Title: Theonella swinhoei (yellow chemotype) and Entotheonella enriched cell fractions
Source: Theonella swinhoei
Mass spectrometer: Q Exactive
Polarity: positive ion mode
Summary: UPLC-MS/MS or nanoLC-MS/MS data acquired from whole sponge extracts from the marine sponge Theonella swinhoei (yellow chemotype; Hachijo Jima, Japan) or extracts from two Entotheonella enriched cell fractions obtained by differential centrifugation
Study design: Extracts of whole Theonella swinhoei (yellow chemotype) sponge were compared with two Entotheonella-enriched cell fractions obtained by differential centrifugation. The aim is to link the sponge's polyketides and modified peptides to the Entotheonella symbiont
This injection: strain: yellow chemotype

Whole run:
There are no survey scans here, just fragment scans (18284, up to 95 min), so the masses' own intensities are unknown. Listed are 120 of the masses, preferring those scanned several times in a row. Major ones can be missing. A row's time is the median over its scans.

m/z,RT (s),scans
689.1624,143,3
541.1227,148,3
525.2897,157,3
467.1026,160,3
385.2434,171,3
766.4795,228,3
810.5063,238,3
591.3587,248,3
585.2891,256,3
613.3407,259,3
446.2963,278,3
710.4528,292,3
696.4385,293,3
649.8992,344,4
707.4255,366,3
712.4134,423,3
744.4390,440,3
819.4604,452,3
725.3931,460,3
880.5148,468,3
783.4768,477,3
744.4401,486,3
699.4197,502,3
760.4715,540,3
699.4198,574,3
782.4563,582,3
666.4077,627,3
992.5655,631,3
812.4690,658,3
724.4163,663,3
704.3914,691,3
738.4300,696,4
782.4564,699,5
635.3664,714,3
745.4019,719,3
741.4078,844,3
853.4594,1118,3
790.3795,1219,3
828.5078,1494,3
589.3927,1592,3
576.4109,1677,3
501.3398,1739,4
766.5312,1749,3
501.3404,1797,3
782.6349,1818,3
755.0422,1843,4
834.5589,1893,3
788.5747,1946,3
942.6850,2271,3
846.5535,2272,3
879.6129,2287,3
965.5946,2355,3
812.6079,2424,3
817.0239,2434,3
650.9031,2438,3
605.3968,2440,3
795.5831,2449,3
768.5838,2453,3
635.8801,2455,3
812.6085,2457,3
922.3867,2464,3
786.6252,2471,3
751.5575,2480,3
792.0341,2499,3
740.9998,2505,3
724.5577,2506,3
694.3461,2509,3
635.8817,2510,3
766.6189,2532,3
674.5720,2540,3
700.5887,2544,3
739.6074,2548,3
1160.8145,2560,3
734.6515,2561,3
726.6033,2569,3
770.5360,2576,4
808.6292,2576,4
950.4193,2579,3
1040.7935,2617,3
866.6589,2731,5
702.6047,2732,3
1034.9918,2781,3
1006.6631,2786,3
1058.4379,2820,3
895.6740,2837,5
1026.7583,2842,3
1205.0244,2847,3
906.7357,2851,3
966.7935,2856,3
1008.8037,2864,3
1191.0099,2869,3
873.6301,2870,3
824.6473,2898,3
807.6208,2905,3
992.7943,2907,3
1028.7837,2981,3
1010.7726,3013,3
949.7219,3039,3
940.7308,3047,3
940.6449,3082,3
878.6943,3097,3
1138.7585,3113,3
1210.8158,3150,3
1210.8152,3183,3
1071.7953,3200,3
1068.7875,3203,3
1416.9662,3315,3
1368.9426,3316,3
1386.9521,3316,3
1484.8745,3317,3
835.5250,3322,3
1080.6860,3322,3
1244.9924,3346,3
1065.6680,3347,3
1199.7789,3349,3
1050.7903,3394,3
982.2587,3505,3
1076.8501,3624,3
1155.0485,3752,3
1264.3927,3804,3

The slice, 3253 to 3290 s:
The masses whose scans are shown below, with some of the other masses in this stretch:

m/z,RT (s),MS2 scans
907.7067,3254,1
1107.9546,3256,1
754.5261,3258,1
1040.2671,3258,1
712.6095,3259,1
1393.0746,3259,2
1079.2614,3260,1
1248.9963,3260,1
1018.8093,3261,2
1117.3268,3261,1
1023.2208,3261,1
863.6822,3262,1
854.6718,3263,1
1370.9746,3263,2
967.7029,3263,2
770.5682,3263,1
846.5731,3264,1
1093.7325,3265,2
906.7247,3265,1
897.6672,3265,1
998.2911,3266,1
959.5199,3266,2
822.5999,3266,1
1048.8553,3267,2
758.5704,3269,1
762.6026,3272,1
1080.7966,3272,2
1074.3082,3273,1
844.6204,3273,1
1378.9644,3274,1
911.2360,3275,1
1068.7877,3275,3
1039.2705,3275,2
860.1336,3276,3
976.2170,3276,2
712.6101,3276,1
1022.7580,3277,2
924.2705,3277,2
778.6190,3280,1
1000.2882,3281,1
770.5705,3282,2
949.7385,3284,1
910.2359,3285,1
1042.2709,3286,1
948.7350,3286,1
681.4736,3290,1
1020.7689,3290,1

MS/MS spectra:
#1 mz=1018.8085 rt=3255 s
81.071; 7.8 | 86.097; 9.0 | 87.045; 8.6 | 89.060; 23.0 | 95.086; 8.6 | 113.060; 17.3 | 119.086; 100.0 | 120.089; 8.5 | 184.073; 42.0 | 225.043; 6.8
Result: Low-mass fragments fit 89.060 C4H9O2+, 87.045 C4H7O2+, 86.097 C5H12N+, 81.071 C6H9+. No confident formula. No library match.

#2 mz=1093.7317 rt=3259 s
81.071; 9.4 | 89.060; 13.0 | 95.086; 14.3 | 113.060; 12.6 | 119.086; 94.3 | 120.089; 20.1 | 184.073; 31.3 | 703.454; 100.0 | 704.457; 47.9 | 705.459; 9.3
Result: Low-mass fragments fit 89.060 C4H9O2+, 81.071 C6H9+. No confident formula. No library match.

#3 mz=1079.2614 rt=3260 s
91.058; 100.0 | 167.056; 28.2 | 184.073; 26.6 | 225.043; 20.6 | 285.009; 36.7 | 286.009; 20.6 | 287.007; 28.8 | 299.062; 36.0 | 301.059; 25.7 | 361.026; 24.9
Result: No confident formula. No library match.

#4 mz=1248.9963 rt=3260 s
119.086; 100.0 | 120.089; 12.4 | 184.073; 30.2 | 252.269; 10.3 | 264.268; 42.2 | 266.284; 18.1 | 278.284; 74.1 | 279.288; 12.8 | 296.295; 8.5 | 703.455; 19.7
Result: No confident formula. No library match.

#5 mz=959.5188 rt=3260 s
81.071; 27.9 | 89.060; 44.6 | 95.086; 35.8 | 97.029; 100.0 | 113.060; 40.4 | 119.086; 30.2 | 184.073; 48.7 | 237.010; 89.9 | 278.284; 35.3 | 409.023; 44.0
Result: Low-mass fragments fit 89.060 C4H9O2+, 81.071 C6H9+. No confident formula. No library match.

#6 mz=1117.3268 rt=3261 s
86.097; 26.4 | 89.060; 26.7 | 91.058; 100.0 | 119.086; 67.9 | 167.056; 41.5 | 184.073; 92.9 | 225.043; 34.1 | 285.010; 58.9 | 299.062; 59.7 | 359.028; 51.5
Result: Low-mass fragments fit 89.060 C4H9O2+, 86.097 C5H12N+. No confident formula. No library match.

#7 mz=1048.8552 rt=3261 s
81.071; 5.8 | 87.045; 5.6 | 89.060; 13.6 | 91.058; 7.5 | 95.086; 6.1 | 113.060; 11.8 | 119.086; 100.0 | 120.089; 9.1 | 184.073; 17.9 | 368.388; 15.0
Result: Low-mass fragments fit 89.060 C4H9O2+, 87.045 C4H7O2+, 81.071 C6H9+. No confident formula. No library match.

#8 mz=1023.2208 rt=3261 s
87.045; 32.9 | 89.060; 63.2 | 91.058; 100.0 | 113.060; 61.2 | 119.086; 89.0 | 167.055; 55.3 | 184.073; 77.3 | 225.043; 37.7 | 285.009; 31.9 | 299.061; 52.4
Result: Low-mass fragments fit 89.060 C4H9O2+, 87.045 C4H7O2+. No confident formula. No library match.

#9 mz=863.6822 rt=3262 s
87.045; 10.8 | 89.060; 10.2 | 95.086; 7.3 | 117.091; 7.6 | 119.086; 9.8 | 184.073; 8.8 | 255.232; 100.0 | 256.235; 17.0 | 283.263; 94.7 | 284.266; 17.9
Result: Low-mass fragments fit 89.060 C4H9O2+, 87.045 C4H7O2+. No confident formula. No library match.

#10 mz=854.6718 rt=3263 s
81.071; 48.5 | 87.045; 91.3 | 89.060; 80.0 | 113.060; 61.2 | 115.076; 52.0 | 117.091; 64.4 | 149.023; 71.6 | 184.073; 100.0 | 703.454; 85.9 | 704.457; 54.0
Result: Low-mass fragments fit 89.060 C4H9O2+, 87.045 C4H7O2+, 81.071 C6H9+. No confident formula. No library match.

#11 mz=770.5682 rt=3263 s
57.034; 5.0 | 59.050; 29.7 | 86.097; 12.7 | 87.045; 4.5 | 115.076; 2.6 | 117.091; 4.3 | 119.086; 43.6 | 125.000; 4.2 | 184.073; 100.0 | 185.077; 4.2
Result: Composition C43H81NO8P+; not identified further. Likely class: Glycerophospholipids.
Peaks: m/z 184.073 C5H15NO4P+ | m/z 125.000 C2H6O4P+ | m/z 119.086 C9H11+ | m/z 117.091 C6H13O2+ | m/z 87.045 C4H7O2+ | m/z 86.097 C5H12N+ | m/z 59.050 C3H7O+ | m/z 57.034 C3H5O+

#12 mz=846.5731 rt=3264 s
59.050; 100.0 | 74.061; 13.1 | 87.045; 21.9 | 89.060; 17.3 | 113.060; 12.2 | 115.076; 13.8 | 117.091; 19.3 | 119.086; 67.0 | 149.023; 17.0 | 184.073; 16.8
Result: Low-mass fragments fit 89.060 C4H9O2+, 87.045 C4H7O2+, 74.061 C3H8NO+, 59.050 C3H7O+. No confident formula. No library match.

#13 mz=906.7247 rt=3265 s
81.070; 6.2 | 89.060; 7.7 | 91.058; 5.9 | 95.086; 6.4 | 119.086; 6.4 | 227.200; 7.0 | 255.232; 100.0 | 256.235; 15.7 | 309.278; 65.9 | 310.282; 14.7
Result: Low-mass fragments fit 89.060 C4H9O2+, 81.070 C6H9+. No confident formula. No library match.

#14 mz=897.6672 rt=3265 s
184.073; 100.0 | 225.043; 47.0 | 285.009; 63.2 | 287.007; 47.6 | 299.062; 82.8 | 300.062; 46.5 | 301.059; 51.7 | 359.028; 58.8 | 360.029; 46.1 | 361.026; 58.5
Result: Likely siloxane background ion.

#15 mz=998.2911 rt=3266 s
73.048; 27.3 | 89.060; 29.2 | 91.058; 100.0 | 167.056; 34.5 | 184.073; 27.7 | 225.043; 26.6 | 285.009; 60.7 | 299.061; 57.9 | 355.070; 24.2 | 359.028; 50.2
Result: Low-mass fragments fit 89.060 C4H9O2+. No confident formula. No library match.

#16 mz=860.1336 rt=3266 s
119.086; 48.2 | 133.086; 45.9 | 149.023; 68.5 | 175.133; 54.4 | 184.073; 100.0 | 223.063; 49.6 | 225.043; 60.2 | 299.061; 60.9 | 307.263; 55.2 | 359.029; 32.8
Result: Likely siloxane background ion.

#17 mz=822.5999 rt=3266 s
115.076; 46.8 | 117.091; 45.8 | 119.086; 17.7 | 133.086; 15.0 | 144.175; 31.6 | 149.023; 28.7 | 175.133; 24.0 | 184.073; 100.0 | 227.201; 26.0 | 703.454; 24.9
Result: Composition C47H85NO8P+; not identified further. Likely class: Glycerophospholipids.
Peaks: m/z 227.201 C14H27O2+ | m/z 184.073 C5H15NO4P+ | m/z 175.133 C9H19O3+ | m/z 144.175 C9H22N+ | m/z 119.086 C9H11+ | m/z 117.091 C6H13O2+ | m/z 115.076 C6H11O2+

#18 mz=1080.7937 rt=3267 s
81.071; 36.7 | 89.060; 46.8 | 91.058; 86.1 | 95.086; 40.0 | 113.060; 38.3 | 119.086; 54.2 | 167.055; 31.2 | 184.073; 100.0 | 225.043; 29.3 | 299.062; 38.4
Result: Low-mass fragments fit 89.060 C4H9O2+, 81.071 C6H9+. No confident formula. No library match.

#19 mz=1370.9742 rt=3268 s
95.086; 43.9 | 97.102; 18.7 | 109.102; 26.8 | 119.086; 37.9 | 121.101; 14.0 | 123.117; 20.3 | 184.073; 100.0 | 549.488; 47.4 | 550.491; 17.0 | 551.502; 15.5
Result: Low-mass fragments fit 97.102 C7H13+. No confident formula. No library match.

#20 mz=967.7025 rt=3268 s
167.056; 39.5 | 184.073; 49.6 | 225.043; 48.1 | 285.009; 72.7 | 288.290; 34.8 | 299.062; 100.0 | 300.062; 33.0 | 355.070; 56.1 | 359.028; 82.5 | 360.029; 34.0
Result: Likely siloxane background ion.

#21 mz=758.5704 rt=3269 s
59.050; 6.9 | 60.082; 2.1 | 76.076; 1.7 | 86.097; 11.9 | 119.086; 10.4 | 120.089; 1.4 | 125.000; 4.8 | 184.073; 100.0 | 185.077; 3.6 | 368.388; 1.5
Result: Level 3: PC 34:2 | C42H80NO8P | [M+H]+.
Peaks: m/z 184.073 C5H15NO4P+ | m/z 125.000 C2H6O4P+ | m/z 119.086 C9H11+ | m/z 86.097 C5H12N+ | m/z 59.050 C3H7O+

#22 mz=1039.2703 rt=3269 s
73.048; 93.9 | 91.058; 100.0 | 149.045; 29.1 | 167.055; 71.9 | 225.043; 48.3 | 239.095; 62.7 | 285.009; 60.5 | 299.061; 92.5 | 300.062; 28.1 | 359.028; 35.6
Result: Likely siloxane background ion.

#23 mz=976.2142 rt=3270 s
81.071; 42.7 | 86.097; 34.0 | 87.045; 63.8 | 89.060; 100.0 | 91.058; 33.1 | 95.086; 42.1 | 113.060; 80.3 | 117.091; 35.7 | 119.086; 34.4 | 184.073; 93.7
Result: Low-mass fragments fit 89.060 C4H9O2+, 87.045 C4H7O2+, 86.097 C5H12N+, 81.071 C6H9+. No confident formula. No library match.

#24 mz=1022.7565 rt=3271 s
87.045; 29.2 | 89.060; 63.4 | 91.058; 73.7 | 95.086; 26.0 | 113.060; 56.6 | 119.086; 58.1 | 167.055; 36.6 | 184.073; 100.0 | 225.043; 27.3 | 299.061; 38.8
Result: Low-mass fragments fit 89.060 C4H9O2+, 87.045 C4H7O2+. No confident formula. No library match.

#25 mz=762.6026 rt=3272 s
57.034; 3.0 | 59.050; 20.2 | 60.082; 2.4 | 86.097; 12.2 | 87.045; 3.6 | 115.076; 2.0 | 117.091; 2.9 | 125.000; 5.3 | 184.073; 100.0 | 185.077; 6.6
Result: Level 3: PC 34:0 | C42H84NO8P | [M+H]+.
Peaks: m/z 184.073 C5H15NO4P+ | m/z 125.000 C2H6O4P+ | m/z 86.097 C5H12N+ | m/z 59.050 C3H7O+

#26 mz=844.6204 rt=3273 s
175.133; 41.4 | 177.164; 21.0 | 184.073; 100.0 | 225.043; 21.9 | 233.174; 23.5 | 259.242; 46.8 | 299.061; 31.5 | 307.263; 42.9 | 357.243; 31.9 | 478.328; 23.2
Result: ether phosphatidylcholine; PC O-42:8; C50H86NO7P; [M+H]+.
Peaks: m/z 478.328 C24H49NO6P+ | m/z 307.263 C20H35O2+ | m/z 259.242 C19H31+ | m/z 233.174 C12H25O4+ | m/z 184.073 C5H15NO4P+ | m/z 177.164 C13H21+ | m/z 175.133 C9H19O3+

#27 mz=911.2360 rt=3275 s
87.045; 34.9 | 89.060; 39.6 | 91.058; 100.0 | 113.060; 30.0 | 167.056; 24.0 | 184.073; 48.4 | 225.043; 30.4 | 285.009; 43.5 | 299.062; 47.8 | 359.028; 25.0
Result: Low-mass fragments fit 89.060 C4H9O2+, 87.045 C4H7O2+. No confident formula. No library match.

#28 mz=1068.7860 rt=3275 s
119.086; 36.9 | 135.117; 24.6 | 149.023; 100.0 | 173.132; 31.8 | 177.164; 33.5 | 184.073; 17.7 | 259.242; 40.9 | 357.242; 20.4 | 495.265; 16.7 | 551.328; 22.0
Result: No confident formula. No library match.

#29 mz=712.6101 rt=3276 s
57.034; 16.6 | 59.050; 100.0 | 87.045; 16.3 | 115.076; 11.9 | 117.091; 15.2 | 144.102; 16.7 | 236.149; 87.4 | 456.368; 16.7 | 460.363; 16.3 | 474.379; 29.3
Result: DGTS 32:0, C42H81NO7, [M+H]+; DGTS or DGTA betaine lipid by its class-specific fragments.
Peaks: m/z 474.379 C26H52NO6+ | m/z 460.363 C25H50NO6+ | m/z 456.368 C26H50NO5+ | m/z 236.149 C10H22NO5+ | m/z 144.102 C7H14NO2+ | m/z 117.091 C6H13O2+ | m/z 115.076 C6H11O2+ | m/z 87.045 C4H7O2+ | m/z 59.050 C3H7O+ | m/z 57.034 C3H5O+

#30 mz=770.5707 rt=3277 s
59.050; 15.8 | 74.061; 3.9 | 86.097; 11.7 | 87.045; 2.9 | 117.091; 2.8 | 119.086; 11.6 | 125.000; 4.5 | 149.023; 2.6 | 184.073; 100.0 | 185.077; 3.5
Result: Composition C43H81NO8P+; not identified further. Likely class: Glycerophospholipids.
Peaks: m/z 184.073 C5H15NO4P+ | m/z 125.000 C2H6O4P+ | m/z 119.086 C9H11+ | m/z 86.097 C5H12N+ | m/z 59.050 C3H7O+

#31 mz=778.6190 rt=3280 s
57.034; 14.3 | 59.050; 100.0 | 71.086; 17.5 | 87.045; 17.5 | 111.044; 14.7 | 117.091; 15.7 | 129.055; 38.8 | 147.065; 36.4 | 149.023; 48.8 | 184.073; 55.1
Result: Low-mass fragments fit 87.045 C4H7O2+, 71.086 C5H11+, 59.050 C3H7O+, 57.034 C3H5O+. No confident formula. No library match.

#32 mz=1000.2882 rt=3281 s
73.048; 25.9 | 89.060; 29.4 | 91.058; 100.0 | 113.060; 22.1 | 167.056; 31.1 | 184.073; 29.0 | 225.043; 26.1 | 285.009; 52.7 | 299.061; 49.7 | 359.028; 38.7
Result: Low-mass fragments fit 89.060 C4H9O2+. No confident formula. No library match.

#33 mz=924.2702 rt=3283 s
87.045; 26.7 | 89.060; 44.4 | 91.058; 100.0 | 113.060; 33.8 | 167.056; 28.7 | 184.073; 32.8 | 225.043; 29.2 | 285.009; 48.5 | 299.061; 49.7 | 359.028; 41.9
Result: Likely siloxane background ion. This scan alone may not settle the call.

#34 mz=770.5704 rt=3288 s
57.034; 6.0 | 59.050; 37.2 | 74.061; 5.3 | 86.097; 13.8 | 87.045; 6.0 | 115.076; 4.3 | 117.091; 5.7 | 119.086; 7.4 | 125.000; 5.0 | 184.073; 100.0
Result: Composition C43H81NO8P+; not identified further. Likely class: Glycerophospholipids.
Peaks: m/z 184.073 C5H15NO4P+ | m/z 125.000 C2H6O4P+ | m/z 119.086 C9H11+ | m/z 117.091 C6H13O2+ | m/z 115.076 C6H11O2+ | m/z 87.045 C4H7O2+ | m/z 86.097 C5H12N+ | m/z 74.061 C3H8NO+ | m/z 59.050 C3H7O+ | m/z 57.034 C3H5O+

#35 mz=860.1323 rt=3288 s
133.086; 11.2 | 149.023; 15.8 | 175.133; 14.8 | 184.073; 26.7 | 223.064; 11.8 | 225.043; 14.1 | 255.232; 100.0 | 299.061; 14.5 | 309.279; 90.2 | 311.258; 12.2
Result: Likely siloxane background ion. This scan alone may not settle the call.

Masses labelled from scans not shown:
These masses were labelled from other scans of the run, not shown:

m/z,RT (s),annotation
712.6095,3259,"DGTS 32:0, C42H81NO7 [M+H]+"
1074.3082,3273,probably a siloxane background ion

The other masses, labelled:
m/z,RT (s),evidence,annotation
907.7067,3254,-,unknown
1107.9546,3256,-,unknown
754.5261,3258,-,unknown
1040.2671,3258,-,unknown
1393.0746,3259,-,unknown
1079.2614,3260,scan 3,unknown
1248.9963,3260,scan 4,unknown
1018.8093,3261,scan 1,unknown
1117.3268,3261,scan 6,unknown
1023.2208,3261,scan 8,unknown
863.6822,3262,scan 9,unknown
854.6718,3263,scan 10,unknown
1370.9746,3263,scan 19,unknown
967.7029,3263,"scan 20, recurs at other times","probably a siloxane background ion (perhaps background, or a peak's tail)"
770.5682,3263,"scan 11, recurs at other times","C43H81NO8P+ (perhaps background, or a peak's tail)"
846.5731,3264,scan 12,unknown
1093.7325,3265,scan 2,unknown
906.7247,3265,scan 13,unknown
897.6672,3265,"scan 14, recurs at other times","probably a siloxane background ion (perhaps background, or a peak's tail)"
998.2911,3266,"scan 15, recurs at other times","unknown (perhaps background, or a peak's tail)"
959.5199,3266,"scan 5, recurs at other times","unknown (perhaps background, or a peak's tail)"
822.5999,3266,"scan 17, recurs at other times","C47H85NO8P+ (perhaps background, or a peak's tail)"
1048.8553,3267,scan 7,unknown
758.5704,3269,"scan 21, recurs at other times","PC 34:2, C42H80NO8P [M+H]+ (perhaps background, or a peak's tail)"
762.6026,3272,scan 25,"PC 34:0, C42H84NO8P [M+H]+"
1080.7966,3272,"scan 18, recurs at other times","unknown (perhaps background, or a peak's tail)"
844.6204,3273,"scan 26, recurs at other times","PC O-42:8, C50H86NO7P [M+H]+ (perhaps background, or a peak's tail)"
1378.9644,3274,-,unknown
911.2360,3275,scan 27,unknown
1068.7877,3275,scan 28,unknown
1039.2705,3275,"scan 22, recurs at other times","probably a siloxane background ion (perhaps background, or a peak's tail)"
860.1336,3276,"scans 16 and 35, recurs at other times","probably a siloxane background ion (perhaps background, or a peak's tail)"
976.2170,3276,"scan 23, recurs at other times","unknown (perhaps background, or a peak's tail)"
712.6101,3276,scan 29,"DGTS 32:0, C42H81NO7 [M+H]+"
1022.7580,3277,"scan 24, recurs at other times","unknown (perhaps background, or a peak's tail)"
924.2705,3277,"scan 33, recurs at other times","probably a siloxane background ion (perhaps background, or a peak's tail)"
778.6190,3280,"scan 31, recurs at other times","unknown (perhaps background, or a peak's tail)"
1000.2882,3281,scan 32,unknown
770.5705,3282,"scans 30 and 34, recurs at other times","C43H81NO8P+ (perhaps background, or a peak's tail)"
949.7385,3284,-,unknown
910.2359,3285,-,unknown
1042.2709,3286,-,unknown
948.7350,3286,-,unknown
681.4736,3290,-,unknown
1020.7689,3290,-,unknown